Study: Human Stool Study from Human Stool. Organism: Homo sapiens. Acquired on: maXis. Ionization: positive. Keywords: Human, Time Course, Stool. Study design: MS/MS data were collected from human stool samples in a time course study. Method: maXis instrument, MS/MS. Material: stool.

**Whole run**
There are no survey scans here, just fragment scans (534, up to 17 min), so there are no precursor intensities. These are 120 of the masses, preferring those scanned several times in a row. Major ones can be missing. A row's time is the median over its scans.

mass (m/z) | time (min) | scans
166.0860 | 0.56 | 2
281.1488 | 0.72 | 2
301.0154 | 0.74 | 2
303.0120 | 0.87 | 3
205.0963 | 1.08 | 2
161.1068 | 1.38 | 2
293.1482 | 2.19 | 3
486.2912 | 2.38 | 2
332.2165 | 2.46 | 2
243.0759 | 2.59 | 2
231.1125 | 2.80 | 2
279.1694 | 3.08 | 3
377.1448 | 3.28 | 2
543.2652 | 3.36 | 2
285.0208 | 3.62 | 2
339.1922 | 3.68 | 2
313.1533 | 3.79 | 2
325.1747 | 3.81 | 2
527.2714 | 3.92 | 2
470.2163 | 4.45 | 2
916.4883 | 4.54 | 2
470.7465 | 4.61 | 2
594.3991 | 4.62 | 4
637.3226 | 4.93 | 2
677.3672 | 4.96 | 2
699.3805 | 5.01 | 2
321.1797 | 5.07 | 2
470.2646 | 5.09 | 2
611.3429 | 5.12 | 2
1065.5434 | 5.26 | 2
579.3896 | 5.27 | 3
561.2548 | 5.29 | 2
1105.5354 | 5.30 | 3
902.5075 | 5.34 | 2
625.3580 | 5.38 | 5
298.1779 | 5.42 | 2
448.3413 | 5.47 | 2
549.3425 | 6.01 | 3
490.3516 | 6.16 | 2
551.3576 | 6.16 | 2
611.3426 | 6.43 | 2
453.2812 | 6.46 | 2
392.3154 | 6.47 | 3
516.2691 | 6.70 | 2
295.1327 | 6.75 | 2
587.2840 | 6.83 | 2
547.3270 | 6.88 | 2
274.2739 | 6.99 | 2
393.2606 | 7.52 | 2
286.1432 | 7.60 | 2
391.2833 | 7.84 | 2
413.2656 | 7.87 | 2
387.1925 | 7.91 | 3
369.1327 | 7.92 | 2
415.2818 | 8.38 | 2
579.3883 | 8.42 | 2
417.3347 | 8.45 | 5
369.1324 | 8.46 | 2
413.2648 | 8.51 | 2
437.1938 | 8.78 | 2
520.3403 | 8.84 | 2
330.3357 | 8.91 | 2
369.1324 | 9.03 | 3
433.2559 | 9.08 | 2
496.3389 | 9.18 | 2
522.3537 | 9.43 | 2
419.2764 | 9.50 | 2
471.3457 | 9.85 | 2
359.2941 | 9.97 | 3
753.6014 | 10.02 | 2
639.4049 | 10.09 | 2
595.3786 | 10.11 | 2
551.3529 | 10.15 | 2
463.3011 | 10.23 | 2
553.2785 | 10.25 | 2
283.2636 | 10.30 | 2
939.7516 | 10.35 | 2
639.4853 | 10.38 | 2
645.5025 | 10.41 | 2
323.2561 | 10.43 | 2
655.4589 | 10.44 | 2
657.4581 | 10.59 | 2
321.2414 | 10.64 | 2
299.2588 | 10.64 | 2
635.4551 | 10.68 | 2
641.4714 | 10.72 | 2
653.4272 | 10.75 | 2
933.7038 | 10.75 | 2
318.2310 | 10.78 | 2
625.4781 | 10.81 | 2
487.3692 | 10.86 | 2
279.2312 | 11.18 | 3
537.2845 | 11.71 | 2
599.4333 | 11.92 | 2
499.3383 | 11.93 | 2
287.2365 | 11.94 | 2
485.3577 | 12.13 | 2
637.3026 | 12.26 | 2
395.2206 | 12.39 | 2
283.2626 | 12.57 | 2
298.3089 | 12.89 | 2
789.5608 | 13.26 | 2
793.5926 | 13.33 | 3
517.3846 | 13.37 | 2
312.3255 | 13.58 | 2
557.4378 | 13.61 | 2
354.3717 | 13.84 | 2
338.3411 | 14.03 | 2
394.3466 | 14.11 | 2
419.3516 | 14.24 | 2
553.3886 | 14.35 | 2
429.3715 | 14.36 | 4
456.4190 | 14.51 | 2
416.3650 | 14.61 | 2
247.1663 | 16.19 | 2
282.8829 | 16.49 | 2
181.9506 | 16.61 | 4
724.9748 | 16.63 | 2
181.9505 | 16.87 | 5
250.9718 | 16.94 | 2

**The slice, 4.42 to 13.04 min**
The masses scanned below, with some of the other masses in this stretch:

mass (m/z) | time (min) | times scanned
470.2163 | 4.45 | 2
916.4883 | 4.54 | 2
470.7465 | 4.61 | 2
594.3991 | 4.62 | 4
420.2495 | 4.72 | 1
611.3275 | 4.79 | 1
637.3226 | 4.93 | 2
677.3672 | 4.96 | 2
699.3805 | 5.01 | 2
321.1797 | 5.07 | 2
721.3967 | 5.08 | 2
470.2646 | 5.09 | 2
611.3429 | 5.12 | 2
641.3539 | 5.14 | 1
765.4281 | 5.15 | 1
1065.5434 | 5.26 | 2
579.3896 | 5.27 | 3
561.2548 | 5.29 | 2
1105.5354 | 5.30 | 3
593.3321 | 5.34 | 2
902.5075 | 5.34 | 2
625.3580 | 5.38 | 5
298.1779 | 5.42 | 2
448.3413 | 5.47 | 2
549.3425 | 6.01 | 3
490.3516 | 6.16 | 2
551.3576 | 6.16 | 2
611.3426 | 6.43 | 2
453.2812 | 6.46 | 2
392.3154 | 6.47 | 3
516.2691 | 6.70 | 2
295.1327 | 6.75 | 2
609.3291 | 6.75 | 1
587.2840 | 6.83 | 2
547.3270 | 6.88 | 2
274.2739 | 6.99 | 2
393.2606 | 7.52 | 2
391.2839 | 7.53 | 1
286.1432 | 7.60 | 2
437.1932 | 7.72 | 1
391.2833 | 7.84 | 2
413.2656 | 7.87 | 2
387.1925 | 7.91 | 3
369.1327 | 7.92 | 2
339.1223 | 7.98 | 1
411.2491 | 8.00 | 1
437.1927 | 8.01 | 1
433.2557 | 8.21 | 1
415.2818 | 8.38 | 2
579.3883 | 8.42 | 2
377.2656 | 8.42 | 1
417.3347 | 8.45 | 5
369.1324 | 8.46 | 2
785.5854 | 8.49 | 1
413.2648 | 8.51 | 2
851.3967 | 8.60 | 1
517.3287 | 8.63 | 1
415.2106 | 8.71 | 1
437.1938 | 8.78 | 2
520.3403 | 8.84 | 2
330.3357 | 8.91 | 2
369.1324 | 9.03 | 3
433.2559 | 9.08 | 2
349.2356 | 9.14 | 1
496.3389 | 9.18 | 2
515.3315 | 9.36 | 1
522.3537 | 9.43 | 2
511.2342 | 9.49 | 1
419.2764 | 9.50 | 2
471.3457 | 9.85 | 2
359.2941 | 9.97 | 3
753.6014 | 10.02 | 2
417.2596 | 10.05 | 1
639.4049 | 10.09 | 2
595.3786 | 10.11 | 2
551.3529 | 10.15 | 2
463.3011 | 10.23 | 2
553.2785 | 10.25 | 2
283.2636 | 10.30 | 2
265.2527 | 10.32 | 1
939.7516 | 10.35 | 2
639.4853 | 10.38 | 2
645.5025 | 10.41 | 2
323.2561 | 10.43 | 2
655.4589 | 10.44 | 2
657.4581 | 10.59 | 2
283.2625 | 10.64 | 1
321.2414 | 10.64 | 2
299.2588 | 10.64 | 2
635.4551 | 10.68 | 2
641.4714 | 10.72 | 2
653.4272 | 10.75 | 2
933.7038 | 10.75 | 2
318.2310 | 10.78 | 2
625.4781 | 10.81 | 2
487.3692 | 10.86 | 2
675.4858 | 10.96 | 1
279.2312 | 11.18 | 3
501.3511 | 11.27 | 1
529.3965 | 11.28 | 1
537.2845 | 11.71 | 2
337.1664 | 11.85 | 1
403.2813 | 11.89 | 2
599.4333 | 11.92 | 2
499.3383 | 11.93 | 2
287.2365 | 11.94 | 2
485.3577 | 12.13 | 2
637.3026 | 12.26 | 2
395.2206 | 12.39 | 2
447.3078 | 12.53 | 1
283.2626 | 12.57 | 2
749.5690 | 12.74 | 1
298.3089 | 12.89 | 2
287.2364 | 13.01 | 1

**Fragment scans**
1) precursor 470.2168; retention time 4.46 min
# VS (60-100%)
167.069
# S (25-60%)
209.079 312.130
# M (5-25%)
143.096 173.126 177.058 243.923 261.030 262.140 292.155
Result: No confident match or formula.

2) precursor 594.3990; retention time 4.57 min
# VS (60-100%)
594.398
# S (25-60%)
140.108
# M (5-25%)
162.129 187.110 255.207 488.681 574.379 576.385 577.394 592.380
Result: Ion formula probably C33H56NO8+. A better scan would help confirm this.
Fragment ions: 140.108 C8H14NO+; 162.129 C11H16N+; 187.110 C13H15O+; 255.207 C19H27+; 576.385 C33H54NO7+ (H2O lost); 594.398 C33H56NO8+ (precursor)

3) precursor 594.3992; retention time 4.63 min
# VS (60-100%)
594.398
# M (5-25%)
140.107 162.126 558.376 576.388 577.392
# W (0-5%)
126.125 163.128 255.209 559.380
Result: Likely formula C33H55NO8 ([M+H]+, ion C33H56NO8+). Likely class: Steroids and steroid derivatives.
Fragment ions: 140.107 C8H14NO+; 162.126 C11H16N+; 255.209 C19H27+; 558.376 C33H52NO6+ (2 H2O lost); 576.388 C33H54NO7+ (H2O lost); 594.398 C33H56NO8+ (precursor)

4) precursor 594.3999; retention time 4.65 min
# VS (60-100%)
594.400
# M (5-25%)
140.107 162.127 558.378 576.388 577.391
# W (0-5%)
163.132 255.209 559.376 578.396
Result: Likely formula C33H55NO8 ([M+H]+, ion C33H56NO8+). Likely class: Steroids and steroid derivatives.
Fragment ions: 140.107 C8H14NO+; 162.127 C11H16N+; 255.209 C19H27+; 558.378 C33H52NO6+ (2 H2O lost); 576.388 C33H54NO7+ (H2O lost); 594.400 C33H56NO8+ (precursor)

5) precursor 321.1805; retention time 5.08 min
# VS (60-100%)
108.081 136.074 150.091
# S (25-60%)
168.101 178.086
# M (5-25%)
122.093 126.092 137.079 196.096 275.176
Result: Likely formula C17H24N2O4 ([M+H]+, ion C17H25N2O4+).
Fragment ions: 108.081 C7H10N+; 126.092 C7H12NO+ (C10H13NO3 lost); 136.074 C8H10NO+ (C9H15NO3 lost); 150.091 C9H12NO+ (C8H13NO3 lost); 168.101 C9H14NO2+ (C8H11NO2 lost); 178.086 C10H12NO2+ (C7H13NO2 lost); 196.096 C10H14NO3+ (C7H11NO lost); 275.176 C16H23N2O2+ (CH2O2 lost)

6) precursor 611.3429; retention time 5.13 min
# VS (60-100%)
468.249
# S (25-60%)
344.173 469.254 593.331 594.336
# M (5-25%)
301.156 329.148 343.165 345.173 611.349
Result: Likely formula C33H46N4O7 ([M+H]+, ion C33H47N4O7+).
Possible structures for C33H46N4O7 [M+H]+ (probability): CCC1C(C=C2NC(Cc3[nH]c(CC4NC(=O)C(C(C)O)=C4C)c(C)c3CCC(=O)O)=C(CCC(=O)O)C2C)NC(=O)C1C (0.06); CC=C1C(O)NC(Cc2[nH]c(C=c3[nH]c(=C(O)C4NC(=O)C(C)C4CC)c(C)c3CCC(=O)O)c(CCC(=O)O)c2C)C1C (0.06); not listed (0.88)
Fragment ions: 593.331 C33H45N4O6+ (H2O lost); 611.349 C33H47N4O7+ (precursor)

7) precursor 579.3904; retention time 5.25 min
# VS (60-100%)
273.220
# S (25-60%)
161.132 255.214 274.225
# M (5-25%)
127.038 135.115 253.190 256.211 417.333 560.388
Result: The ion is C33H55O8+. A better scan would help confirm this.

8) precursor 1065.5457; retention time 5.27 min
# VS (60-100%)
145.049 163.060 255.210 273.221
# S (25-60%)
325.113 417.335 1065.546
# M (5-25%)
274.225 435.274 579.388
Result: The ion is C51H85O23+. Likely class: Steroids and steroid derivatives.
Fragment ions: 145.049 C6H9O4+; 163.060 C6H11O5+; 255.210 C19H27+; 273.221 C19H29O+; 325.113 C12H21O10+; 417.335 C27H45O3+; 435.274 C25H39O6+; 1065.546 C51H85O23+ (precursor)

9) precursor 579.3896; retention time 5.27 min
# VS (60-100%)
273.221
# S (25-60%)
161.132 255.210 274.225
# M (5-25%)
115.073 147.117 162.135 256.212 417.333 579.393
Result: [M+H]+ of C33H54O8; a weak lead is Timosaponin a1, CC1CCC2(OC1)OC1CC3C4CCC5CC(OC6OC(CO)C(O)C(O)C6O)CCC5(C)C4CCC3(C)C1C2C or something close to it.
Possible structures (probability): Timosaponin a1, CC1CCC2(OC1)OC1CC3C4CCC5CC(OC6OC(CO)C(O)C(O)C6O)CCC5(C)C4CCC3(C)C1C2C as [M+H]+ (0.12); Asparagoside B, CC(CCC1(O)OC2CC3C4CCC5CC(O)CCC5(C)C4CCC3(C)C2C1C)COC1OC(CO)C(O)C(O)C1O as [M+H-H2O]+ (0.07); not listed (0.81)
Fragment ions: 115.073 C6H11O2+; 147.117 C11H15+; 161.132 C12H17+; 255.210 C19H27+; 273.221 C19H29O+; 417.333 C27H45O3+ (C6H10O5 lost); 579.393 C33H55O8+ (precursor)

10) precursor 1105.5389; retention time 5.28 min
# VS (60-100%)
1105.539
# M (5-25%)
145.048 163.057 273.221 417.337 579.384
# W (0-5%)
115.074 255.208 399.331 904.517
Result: Ion formula probably C53H85O24+.
Fragment ions: 115.074 C6H11O2+; 145.048 C6H9O4+; 255.208 C19H27+; 273.221 C19H29O+; 417.337 C27H45O3+; 1105.539 C53H85O24+ (precursor)

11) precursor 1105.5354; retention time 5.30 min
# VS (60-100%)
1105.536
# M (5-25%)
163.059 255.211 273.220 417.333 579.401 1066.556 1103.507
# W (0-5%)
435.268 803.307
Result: Ion formula probably C53H85O24+. A better scan would help confirm this.
Fragment ions: 163.059 C6H11O5+; 255.211 C19H27+; 273.220 C19H29O+; 417.333 C27H45O3+; 803.307 C33H55O22+; 1105.536 C53H85O24+ (precursor)

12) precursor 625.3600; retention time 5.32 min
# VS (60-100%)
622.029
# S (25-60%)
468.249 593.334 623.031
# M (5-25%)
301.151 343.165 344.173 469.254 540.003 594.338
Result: The ion is C34H49N4O7+. A better scan would help confirm this. Some main peaks are unassigned, so the spectrum may be mixed.

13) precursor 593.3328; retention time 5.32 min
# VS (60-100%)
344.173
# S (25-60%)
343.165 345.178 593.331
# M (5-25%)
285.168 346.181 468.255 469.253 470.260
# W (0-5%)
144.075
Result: Likely formula C33H44N4O6 ([M+H]+, ion C33H45N4O6+). Likely class: Tetrapyrroles and derivatives.
Possible structures for C33H44N4O6 [M+H]+ (probability): CCC1=C(C)C(=O)NC1CC1=NC(=Cc2[nH]c(CC3NC(=O)C(CC)C3C)c(C)c2CCC(=O)O)C(CCC(=O)O)=C1C (in silico) (0.12); CCC=C(C)C(Cc1[nH]c(C=C2N=C(CC3NC(=O)C(C)=C3CC)C(C)=C2CCC(=O)O)c(CCC(=O)O)c1C)NC=O (0.04); not listed (0.84)
Fragment ions: 144.075 C5H10N3O2+; 344.173 C22H22N3O+; 468.255 C31H34NO3+; 469.253 C28H37O6+ (C5H8N4 lost); 470.260 C26H36N3O5+ (C7H9NO lost); 593.331 C33H45N4O6+ (precursor)

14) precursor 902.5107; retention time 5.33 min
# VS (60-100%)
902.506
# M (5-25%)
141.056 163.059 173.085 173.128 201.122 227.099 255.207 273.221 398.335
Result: Ion formula probably C45H76NO17+. A better scan would help confirm this.
Possible structures for C45H75NO17 [M+H]+ (probability): CC1CCC2(NC1)OC1CC3C4CCC5CC(OC6OC(CO)C(OC7OC(CO)C(O)C(O)C7OC7OC(CO)C(O)C(O)C7O)C(O)C6O)CCC5(C)C4CCC3(C)C1C2C (0.25); not listed (0.75)
Fragment ions: 141.056 C7H9O3+; 163.059 C6H11O5+; 273.221 C19H29O+; 902.506 C45H76NO17+ (precursor)

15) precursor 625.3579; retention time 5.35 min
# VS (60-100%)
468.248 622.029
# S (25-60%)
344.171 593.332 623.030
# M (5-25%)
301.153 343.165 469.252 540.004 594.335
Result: Likely formula C34H48N4O7 ([M+H]+, ion C34H49N4O7+). Likely class: Tetrapyrroles and derivatives.
Fragment ions: 593.332 C33H45N4O6+ (CH4O lost)

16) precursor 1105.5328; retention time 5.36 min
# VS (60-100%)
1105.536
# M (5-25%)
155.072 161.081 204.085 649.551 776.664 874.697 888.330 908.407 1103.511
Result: Ion formula probably C53H85O24+. A better scan would help confirm this.

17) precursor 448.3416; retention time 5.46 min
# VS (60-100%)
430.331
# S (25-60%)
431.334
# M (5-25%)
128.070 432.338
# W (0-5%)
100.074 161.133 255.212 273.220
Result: The ion is C27H46NO4+.
Fragment ions: 128.070 C6H10NO2+; 273.220 C19H29O+ (C8H17NO3 lost); 430.331 C27H44NO3+ (H2O lost)

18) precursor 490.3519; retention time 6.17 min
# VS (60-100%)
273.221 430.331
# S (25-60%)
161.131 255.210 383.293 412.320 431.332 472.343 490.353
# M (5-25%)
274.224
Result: Likely formula C29H47NO5 ([M+H]+, ion C29H48NO5+).
Possible structures for C29H47NO5 [M+H]+ (probability): CC(=O)OC1CC(CO)CNC12OC1CC3C4CCC5CC(O)CCC5(C)C4CCC3(C)C1C2C (in silico) (0.15); CC(=O)OC1CCC2(C)C(CCC3C2CCC2(C)C3CC3OC4(NCC(CO)CC4O)C(C)C32)C1 (in silico) (0.03); not listed (0.82)
Fragment ions: 161.131 C12H17+; 255.210 C19H27+; 273.221 C19H29O+; 383.293 C26H39O2+ (C3H9NO3 lost); 412.320 C27H42NO2+ (C2H6O3 lost); 430.331 C27H44NO3+ (C2H4O2 lost); 472.343 C29H46NO4+ (H2O lost); 490.353 C29H48NO5+ (precursor)

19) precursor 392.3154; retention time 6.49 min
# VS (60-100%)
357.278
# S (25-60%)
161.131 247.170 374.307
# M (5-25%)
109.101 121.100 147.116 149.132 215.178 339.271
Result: Ion formula probably C24H42NO3+. Likely class: Steroids and steroid derivatives.
Fragment ions: 109.101 C8H13+; 121.100 C9H13+; 147.116 C11H15+; 149.132 C11H17+; 161.131 C12H17+; 215.178 C16H23+ (C8H19NO3 lost); 247.170 C16H23O2+ (C8H19NO lost); 339.271 C24H35O+ (2 H2O + NH3 lost); 357.278 C24H37O2+ (H2O + NH3 lost); 374.307 C24H40NO2+ (H2O lost)

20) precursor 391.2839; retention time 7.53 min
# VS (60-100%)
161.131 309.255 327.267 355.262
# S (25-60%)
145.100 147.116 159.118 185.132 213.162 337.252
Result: C24H38O4, seen as [M+H]+. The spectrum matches 12-Ketolithocholic acid, CC(CCC(=O)O)C1CCC2C3CCC4CC(O)CCC4(C)C3CC(=O)C12C (MSI level 2).
Fragment ions: 145.100 C11H13+; 147.116 C11H15+; 159.118 C12H15+; 161.131 C12H17+; 185.132 C14H17+; 213.162 C16H21+ (C8H18O4 lost); 309.255 C23H33+; 327.267 C23H35O+ (CH2O2 + H2O lost); 337.252 C24H33O+ (3 H2O lost); 355.262 C24H35O2+ (2 H2O lost)

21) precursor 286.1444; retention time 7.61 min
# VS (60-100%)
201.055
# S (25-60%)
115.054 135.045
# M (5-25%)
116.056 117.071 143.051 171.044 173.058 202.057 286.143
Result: [M+H]+ of C17H19NO3. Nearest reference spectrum Piperine, O=C(C=CC=Cc1ccc2c(c1)OCO2)N1CCCCC1; the fit is partial, so an isomer is as likely.
Fragment ions: 115.054 C9H7+ (C8H13NO3 lost); 117.071 C9H9+ (C8H11NO3 lost); 135.045 C8H7O2+ (C9H13NO lost); 143.051 C10H7O+ (C7H13NO2 lost); 171.044 C11H7O2+ (C6H13NO lost); 173.058 C11H9O2+ (C6H11NO lost); 201.055 C12H9O3+ (C5H11N lost); 286.143 C17H20NO3+ (precursor)

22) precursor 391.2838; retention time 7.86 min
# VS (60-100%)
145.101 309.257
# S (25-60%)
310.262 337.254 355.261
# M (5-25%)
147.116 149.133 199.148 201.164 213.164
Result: [M+H]+, C24H38O4, C1CC2CC(O)CCC2(C)C2CC(=O)C3(C)C(C(C)CCC(=O)O)CCC3C12, 12-Ketolithocholic acid [level 2].
Fragment ions: 145.101 C11H13+; 147.116 C11H15+; 149.133 C11H17+; 199.148 C15H19+ (C9H20O4 lost); 201.164 C15H21+ (C9H18O4 lost); 213.164 C16H21+ (C8H18O4 lost); 309.257 C23H33+; 337.254 C24H33O+ (3 H2O lost); 355.261 C24H35O2+ (2 H2O lost)

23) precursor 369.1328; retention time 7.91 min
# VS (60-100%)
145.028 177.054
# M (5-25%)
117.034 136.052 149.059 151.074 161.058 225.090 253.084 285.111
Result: [M+H]+ of C21H20O6. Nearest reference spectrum curcumin, COc1cc(C=CC(=O)CC(=O)C=Cc2ccc(O)c(OC)c2)ccc1O; the fit is partial, so an isomer is as likely. The isomer COc1ccc(C=CC(=O)CC(=O)C=Cc2cccc(O)c2OC)cc1O fits about as well. Class: Phenylpropanoids and polyketides / Diarylheptanoids.
Fragment ions: 117.034 C8H5O+; 145.028 C9H5O2+; 149.059 C9H9O2+; 151.074 C9H11O2+; 161.058 C10H9O2+; 177.054 C10H9O3+ (C11H12O3 lost); 225.090 C15H13O2+ (C6H8O4 lost); 253.084 C16H13O3+ (C5H8O3 lost); 285.111 C17H17O4+ (C4H4O2 lost)

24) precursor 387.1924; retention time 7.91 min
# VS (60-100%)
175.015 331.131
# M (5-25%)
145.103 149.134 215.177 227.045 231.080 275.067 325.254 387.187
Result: Likely formula C21H26N2O5 ([M+H]+, ion C21H27N2O5+).
Fragment ions: 145.103 C11H13+; 149.134 C11H17+; 227.045 C12H7N2O3+ (C9H20O2 lost); 275.067 C13H11N2O5+ (C8H16 lost); 331.131 C17H19N2O5+ (C4H8 lost); 387.187 C21H27N2O5+ (precursor)

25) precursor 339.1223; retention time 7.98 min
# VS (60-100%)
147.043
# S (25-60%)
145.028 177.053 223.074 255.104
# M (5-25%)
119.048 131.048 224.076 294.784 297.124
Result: [M+H]+ of C20H18O5; probably Demethoxycurcumin, COc1cc(C=CC(=O)CC(=O)C=Cc2ccc(O)cc2)ccc1O or a near isomer.
Possible structures for C20H18O5 [M+H]+ (probability): Demethoxycurcumin, COc1cc(C=CC(=O)CC(=O)C=Cc2ccc(O)cc2)ccc1O (0.29); COc1cc(C=CC(=O)CC(=O)C=Cc2cccc(O)c2)ccc1O (0.14); COc1cccc(C=CC(=O)CC(=O)C=Cc2ccc(O)cc2)c1O (0.10); COc1ccc(C=CC(=O)CC(=O)C=Cc2ccc(O)cc2)cc1O (0.08); not listed (0.39)
Fragment ions: 119.048 C8H7O+; 131.048 C9H7O+; 145.028 C9H5O2+ (C11H14O3 lost); 147.043 C9H7O2+ (C11H12O3 lost); 177.053 C10H9O3+ (C10H10O2 lost); 223.074 C15H11O2+ (C5H8O3 lost); 255.104 C16H15O3+ (C4H4O2 lost)

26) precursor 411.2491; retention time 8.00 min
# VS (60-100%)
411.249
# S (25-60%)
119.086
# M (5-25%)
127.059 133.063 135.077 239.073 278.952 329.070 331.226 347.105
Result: [M+Na]+ of C24H36O4; best candidate, uncertain: 3,12-Diketocholanic acid, CC(CCC(=O)O)C1CCC2C3CCC4CC(=O)CCC4(C)C3CC(=O)C12C. Likely class: Steroids and steroid derivatives. Another ion of the same compound would help confirm this.
Fragment ions: 119.086 C9H11+; 135.077 C7H12NaO+; 411.249 C24H36NaO4+ (precursor)

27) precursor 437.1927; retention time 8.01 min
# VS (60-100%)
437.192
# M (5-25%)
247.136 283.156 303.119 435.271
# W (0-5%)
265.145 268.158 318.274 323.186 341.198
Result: Ion formula probably C24H30NaO6+. Another ion of the same compound would help confirm this.

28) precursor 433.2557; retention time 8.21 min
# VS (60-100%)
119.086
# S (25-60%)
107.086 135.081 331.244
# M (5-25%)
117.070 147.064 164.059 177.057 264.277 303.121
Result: Small ions: 107.086 C8H11+. Formula candidates: C20H37N2O8+ 0.09.

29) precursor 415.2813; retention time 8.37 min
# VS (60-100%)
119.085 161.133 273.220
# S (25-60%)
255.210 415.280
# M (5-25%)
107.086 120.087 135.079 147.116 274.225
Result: Likely formula C24H40O4 ([M+Na]+, ion C24H40NaO4+).
Possible structures for C24H40O4 [M+Na]+ (probability): Deoxycholic acid, CC(CCC(=O)O)C1CCC2C3CCC4CC(O)CCC4(C)C3CC(O)C12C (0.08); CC(CCC(=O)O)C1CCC2C3CCC4CC(O)CCC4(C)C3C(O)CC12C (0.06); Avideoxycholic acid, CC(CCC(=O)O)C1C(O)CC2C3CCC4CC(O)CCC4(C)C3CCC21C (0.04); Isodeoxycholic acid, CC(CCC(=O)O)C1CCC2C3C(O)CC4CCCCC4(C)C3CC(O)C12C (0.04); ChenoDeoxyCholic acid, CC(CCC(=O)O)C1CCC2C3C(O)CC4CC(O)CCC4(C)C3CCC12C (0.03); not listed (0.75)
Fragment ions: 107.086 C8H11+; 119.085 C9H11+; 147.116 C11H15+; 161.133 C12H17+; 415.280 C24H40NaO4+ (precursor)

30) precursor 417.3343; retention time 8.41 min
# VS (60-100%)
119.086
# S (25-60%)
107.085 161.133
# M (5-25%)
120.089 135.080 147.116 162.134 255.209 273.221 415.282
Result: [M+H]+ of C27H44O3; probably Tigogenin, CC1CCC2(OC1)OC1CC3C4CCC5CC(O)CCC5(C)C4CCC3(C)C1C2C or a near isomer.
Possible structures for C27H44O3 [M+H]+ (probability): Tigogenin, CC1CCC2(OC1)OC1CC3C4CCC5CC(O)CCC5(C)C4CCC3(C)C1C2C (0.26); CC1=C(CCC(C)CO)OC2CC3C4CCC5CC(O)CCC5(C)C4CCC3(C)C12 (0.13); CC1CCC2(OC1)OC1CC3C4CCC5CCCCC5(C)C4CC(O)C3(C)C1C2C (0.11); CC1CCC2(OC1)OC1CC3C4CCC5CCC(O)CC5(C)C4CCC3(C)C1C2C (0.09); CC1COC2(CC3C(CC4C5CCC6CC(O)CCC6(C)C5CCC34C)O2)C(C)C1 (0.08); not listed (0.33)
Fragment ions: 107.085 C8H11+; 119.086 C9H11+; 135.080 C9H11O+; 147.116 C11H15+; 161.133 C12H17+; 255.209 C19H27+ (C8H18O3 lost); 273.221 C19H29O+ (C8H16O2 lost)

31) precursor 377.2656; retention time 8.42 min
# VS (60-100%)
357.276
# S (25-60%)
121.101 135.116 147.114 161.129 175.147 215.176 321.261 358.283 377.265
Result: Ion formula probably C23H37O4+. A better scan would help confirm this.
Fragment ions: 121.101 C9H13+; 135.116 C10H15+; 175.147 C13H19+; 377.265 C23H37O4+ (precursor)

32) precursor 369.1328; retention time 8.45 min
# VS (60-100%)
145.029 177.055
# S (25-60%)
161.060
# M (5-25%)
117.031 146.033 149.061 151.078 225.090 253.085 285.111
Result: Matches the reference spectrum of curcumin. Formula C21H20O6, ion [M+H]+, structure COc1cc(C=CC(=O)CC(=O)C=Cc2ccc(O)c(OC)c2)ccc1O. The isomer COc1cc(C=CC(=O)C=C(O)C=Cc2ccc(O)c(OC)c2)ccc1O fits about as well.
Fragment ions: 117.031 C8H5O+; 145.029 C9H5O2+; 149.061 C9H9O2+; 161.060 C10H9O2+; 177.055 C10H9O3+ (C11H12O3 lost); 225.090 C15H13O2+ (C6H8O4 lost); 253.085 C16H13O3+ (C5H8O3 lost); 285.111 C17H17O4+ (C4H4O2 lost)

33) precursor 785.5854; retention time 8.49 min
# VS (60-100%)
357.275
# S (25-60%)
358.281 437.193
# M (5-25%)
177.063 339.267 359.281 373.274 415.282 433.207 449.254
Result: The ion is C48H81O8+. A better scan would help confirm this. Some main peaks are unassigned, so the spectrum may be mixed.

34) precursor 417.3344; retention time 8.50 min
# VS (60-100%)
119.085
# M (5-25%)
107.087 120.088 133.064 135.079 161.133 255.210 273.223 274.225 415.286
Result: The ion is C27H45O3+.
Possible structures for C27H44O3 [M+H]+ (probability): Secalciferol, C=C1CCC(O)CC1=CC=C1CCCC2(C)C1CCC2C(C)CCC(O)C(C)(C)O (0.36); Tigogenin, CC1CCC2(OC1)OC1CC3C4CCC5CC(O)CCC5(C)C4CCC3(C)C1C2C (0.15); CC1=C(CCC(C)CO)OC2CC3C4CCC5CC(O)CCC5(C)C4CCC3(C)C12 (0.15); CC1COC(C2OC3CC4C5CCC6CC(O)CCC6(C)C5CCC4(C)C3C2C)C1 (0.05); not listed (0.29)
Fragment ions: 107.087 C8H11+; 119.085 C9H11+; 133.064 C9H9O+; 135.079 C9H11O+; 161.133 C12H17+; 255.210 C19H27+ (C8H18O3 lost); 273.223 C19H29O+ (C8H16O2 lost)

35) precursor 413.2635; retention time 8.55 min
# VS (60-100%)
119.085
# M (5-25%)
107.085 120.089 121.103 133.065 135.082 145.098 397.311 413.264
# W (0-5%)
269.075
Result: Likely formula C24H38O4 ([M+Na]+, ion C24H38NaO4+). A better scan would help confirm this.
Possible structures for C24H38O4 [M+Na]+ (probability): CC(CCC(=O)O)C1CCC2C3CC(=O)C4CC(O)CCC4(C)C3CCC12C (0.18); 7alpha-hydroxy-3-oxo-5beta-cholan-24-oate, CC(CCC(=O)O)C1CCC2C3C(O)CC4CC(=O)CCC4(C)C3CCC12C (0.10); 12alpha-hydroxy-3-oxo-5beta-cholan-24-oate, CC(CCC(=O)O)C1CCC2C3CCC4CC(=O)CCC4(C)C3CC(O)C12C (0.10); not listed (0.62)
Fragment ions: 107.085 C8H11+; 119.085 C9H11+; 133.065 C9H9O+; 413.264 C24H38NaO4+ (precursor)

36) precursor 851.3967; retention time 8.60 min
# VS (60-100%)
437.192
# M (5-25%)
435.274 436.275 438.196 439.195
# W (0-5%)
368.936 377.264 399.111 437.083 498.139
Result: Ion formula probably C48H60NaO12+. A better scan would help confirm this.

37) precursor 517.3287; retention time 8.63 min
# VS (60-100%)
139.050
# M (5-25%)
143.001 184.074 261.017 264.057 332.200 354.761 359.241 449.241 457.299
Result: Formula candidates: C26H49N2O6S+ 0.09.

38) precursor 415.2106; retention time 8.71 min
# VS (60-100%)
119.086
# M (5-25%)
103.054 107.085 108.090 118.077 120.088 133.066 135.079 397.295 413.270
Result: Likely formula C24H30O6 ([M+H]+, ion C24H31O6+).
Fragment ions: 103.054 C8H7+; 107.085 C8H11+; 119.086 C9H11+; 133.066 C9H9O+; 135.079 C9H11O+

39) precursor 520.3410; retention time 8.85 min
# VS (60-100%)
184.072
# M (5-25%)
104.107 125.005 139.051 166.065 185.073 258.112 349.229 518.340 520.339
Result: LPC 18:2, C26H50NO7P, [M+H]+; lysophosphatidylcholine by its class-specific fragments. The chain is known only by its carbons and double bonds.
Fragment ions: 104.107 C5H14NO+; 139.051 C4H12O3P+; 166.065 C12H8N+; 184.072 C5H15NO4P+; 520.339 C26H51NO7P+ (precursor)

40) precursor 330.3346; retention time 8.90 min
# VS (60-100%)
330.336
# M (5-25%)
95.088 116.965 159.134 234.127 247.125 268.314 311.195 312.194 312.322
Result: Ion formula probably C20H44NO2+. A better scan would help confirm this.

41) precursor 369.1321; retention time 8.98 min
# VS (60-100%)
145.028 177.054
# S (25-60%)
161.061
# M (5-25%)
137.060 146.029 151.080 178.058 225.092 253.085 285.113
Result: [M+H]+ of C21H20O6; a weak lead is curcumin, COc1cc(C=CC(=O)CC(=O)C=Cc2ccc(O)c(OC)c2)ccc1O or something close to it.
Fragment ions: 137.060 C8H9O2+; 145.028 C9H5O2+; 161.061 C10H9O2+; 177.054 C10H9O3+ (C11H12O3 lost); 225.092 C15H13O2+ (C6H8O4 lost); 253.085 C16H13O3+ (C5H8O3 lost); 285.113 C17H17O4+ (C4H4O2 lost)

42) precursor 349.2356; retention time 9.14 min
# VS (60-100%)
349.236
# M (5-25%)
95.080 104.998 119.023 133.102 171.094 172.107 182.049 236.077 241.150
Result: Ion formula probably C21H33O4+. A better scan would help confirm this.

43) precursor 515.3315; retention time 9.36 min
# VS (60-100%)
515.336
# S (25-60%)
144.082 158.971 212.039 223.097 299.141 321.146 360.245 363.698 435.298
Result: Ion formula probably C29H48NaO6+. A better scan would help confirm this. Some main peaks are unassigned, so the spectrum may be mixed.

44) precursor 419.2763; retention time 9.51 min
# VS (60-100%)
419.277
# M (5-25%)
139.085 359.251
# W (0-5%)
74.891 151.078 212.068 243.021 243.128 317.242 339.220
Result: Ion formula probably C25H39O5+. A better scan would help confirm this.

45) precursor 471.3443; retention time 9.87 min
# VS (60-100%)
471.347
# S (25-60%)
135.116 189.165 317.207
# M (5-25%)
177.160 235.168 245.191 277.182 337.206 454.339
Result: The ion is C30H47O4+.

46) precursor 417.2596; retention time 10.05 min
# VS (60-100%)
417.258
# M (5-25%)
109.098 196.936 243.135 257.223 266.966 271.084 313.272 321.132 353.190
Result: Ion formula probably C23H38NaO5+. A better scan would help confirm this. Some main peaks are unassigned, so the spectrum may be mixed.

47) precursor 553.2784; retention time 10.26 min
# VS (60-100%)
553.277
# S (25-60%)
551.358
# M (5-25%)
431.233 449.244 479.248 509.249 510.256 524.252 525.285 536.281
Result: Losses from the precursor: CO to 525.285.

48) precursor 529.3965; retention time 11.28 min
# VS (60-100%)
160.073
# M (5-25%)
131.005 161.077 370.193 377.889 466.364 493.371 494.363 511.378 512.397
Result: Ion formula probably C32H53N2O4+.
Fragment ions: 466.364 C31H48NO2+ (CH5NO2 lost); 494.363 C32H48NO3+ (H2O + NH3 lost)

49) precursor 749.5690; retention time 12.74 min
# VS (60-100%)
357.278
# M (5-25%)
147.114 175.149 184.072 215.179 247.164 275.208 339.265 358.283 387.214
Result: Ion formula probably C48H77O6+. A better scan would help confirm this.
Fragment ions: 175.149 C13H19+; 215.179 C16H23+; 339.265 C24H35O+; 357.278 C24H37O2+

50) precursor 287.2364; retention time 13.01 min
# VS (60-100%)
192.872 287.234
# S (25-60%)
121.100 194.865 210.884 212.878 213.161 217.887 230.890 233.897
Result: Ion formula probably C20H31O+. A better scan would help confirm this. Some main peaks are unassigned, so the spectrum may be mixed.

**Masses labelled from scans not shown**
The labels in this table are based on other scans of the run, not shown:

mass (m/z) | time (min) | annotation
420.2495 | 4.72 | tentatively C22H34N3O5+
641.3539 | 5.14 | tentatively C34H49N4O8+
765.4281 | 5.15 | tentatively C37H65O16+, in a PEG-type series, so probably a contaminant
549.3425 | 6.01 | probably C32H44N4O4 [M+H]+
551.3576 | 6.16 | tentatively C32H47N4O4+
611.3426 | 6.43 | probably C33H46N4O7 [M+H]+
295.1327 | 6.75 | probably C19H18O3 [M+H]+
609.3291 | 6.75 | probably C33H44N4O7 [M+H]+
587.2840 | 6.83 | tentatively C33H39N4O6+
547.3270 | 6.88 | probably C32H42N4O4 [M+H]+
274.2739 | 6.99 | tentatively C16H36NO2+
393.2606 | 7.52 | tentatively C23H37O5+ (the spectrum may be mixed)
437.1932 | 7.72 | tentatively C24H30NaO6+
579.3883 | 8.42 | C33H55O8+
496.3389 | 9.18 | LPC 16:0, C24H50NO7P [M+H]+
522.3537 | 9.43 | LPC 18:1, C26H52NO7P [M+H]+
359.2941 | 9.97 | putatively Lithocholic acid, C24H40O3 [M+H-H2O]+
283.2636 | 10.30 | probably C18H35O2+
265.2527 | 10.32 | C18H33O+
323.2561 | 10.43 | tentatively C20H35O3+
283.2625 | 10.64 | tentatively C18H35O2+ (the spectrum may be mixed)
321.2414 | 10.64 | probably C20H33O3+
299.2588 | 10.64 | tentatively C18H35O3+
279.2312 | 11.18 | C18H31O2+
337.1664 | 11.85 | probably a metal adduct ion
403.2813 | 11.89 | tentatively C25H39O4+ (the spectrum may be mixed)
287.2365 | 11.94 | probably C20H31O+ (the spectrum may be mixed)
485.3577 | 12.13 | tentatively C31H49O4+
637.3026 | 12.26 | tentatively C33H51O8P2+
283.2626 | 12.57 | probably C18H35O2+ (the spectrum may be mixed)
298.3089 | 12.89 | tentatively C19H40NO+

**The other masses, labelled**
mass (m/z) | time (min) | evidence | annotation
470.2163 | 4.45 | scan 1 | unknown
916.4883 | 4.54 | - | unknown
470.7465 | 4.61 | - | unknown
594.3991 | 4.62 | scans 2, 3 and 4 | probably C33H55NO8 [M+H]+
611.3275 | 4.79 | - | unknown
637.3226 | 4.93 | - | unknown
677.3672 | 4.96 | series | likely a PEG-type polymer or detergent, one of a series with steps of C2H4O
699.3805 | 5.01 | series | likely a PEG-type polymer or detergent, one of a series with steps of C2H4O
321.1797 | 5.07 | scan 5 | probably C17H24N2O4 [M+H]+
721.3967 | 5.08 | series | likely a PEG-type polymer or detergent, one of a series with steps of C2H4O
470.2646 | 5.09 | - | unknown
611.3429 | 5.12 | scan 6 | probably C33H46N4O7 [M+H]+
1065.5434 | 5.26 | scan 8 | C51H85O23+
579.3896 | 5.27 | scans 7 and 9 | tentatively Timosaponin a1 or an isomer, C33H54O8 [M+H]+
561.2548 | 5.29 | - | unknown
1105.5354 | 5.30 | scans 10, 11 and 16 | tentatively C53H85O24+
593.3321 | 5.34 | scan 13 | probably C33H44N4O6 [M+H]+
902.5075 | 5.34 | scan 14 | tentatively C45H76NO17+
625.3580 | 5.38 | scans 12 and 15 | probably C34H48N4O7 [M+H]+
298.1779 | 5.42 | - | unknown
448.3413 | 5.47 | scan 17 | C27H46NO4+
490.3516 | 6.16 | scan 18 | probably C29H47NO5 [M+H]+
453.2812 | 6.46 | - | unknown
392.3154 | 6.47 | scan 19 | tentatively C24H42NO3+
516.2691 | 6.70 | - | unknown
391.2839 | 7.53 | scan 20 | putatively 12-Ketolithocholic acid, C24H38O4 [M+H]+
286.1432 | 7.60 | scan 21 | tentatively Piperine or an isomer, C17H19NO3 [M+H]+
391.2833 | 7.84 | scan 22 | putatively 12-Ketolithocholic acid, C24H38O4 [M+H]+
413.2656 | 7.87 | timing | probably [M+Na]+ of the molecule that gives 391.2833 (putatively 12-Ketolithocholic acid)
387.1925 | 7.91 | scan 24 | probably C21H26N2O5 [M+H]+
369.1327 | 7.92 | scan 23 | tentatively curcumin or an isomer, C21H20O6 [M+H]+
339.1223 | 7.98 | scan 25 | likely Demethoxycurcumin or an isomer, C20H18O5 [M+H]+
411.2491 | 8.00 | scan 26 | tentatively 3,12-Diketocholanic acid, C24H36O4 [M+Na]+
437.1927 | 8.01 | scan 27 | tentatively C24H30NaO6+
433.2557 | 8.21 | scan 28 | unknown
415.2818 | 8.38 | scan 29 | probably C24H40O4 [M+Na]+
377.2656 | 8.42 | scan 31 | tentatively C23H37O4+
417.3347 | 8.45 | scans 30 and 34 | likely Tigogenin or an isomer, C27H44O3 [M+H]+
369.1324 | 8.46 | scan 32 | putatively curcumin or an isomer, C21H20O6 [M+H]+
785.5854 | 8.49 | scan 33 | probably C48H81O8+ (the spectrum may be mixed)
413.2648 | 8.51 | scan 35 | probably C24H38O4 [M+Na]+
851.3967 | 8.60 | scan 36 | tentatively C48H60NaO12+
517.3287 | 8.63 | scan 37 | unknown
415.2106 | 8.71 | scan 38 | probably C24H30O6 [M+H]+
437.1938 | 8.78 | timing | probably [M+Na]+ of the molecule that gives 415.2106 (C24H30O6)
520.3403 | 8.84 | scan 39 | LPC 18:2, C26H50NO7P [M+H]+
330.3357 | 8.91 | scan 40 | tentatively C20H44NO2+
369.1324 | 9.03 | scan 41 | tentatively curcumin or an isomer, C21H20O6 [M+H]+
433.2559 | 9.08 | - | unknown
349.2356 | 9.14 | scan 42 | tentatively C21H33O4+
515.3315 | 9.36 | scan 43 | tentatively C29H48NaO6+ (the spectrum may be mixed)
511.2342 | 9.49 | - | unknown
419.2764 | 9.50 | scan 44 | tentatively C25H39O5+
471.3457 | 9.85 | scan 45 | probably C30H47O4+
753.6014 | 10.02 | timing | probably [2M+H]+ of the molecule that gives 359.2941 (putatively Lithocholic acid)
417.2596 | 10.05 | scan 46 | tentatively C23H38NaO5+ (the spectrum may be mixed)
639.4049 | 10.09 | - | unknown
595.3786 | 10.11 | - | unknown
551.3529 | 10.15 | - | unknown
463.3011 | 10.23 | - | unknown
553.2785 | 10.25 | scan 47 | unknown
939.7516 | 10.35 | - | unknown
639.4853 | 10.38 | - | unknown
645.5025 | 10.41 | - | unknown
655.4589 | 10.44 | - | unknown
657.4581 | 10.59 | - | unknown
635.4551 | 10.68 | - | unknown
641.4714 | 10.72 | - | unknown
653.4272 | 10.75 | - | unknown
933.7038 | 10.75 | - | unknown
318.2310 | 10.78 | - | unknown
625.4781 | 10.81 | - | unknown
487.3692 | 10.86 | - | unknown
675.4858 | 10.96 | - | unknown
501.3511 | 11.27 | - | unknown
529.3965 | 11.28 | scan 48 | tentatively C32H53N2O4+
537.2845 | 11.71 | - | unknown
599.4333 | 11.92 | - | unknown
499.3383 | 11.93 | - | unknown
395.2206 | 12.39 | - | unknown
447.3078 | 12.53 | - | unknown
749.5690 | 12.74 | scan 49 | tentatively C48H77O6+
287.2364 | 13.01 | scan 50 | tentatively C20H31O+ (the spectrum may be mixed)

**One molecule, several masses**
- At 7.84 min, 2 masses probably come from one molecule, putatively 12-Ketolithocholic acid (C24H38O4): 391.2833 [M+H]+ and 413.2656 [M+Na]+.
- At 8.71 min, 2 masses probably come from one molecule, C24H30O6: 415.2106 [M+H]+ and 437.1938 [M+Na]+.
- At 9.97 min, 2 masses probably come from one molecule, putatively Lithocholic acid (C24H40O3): 359.2941 [M+H-H2O]+ and 753.6014 [2M+H]+.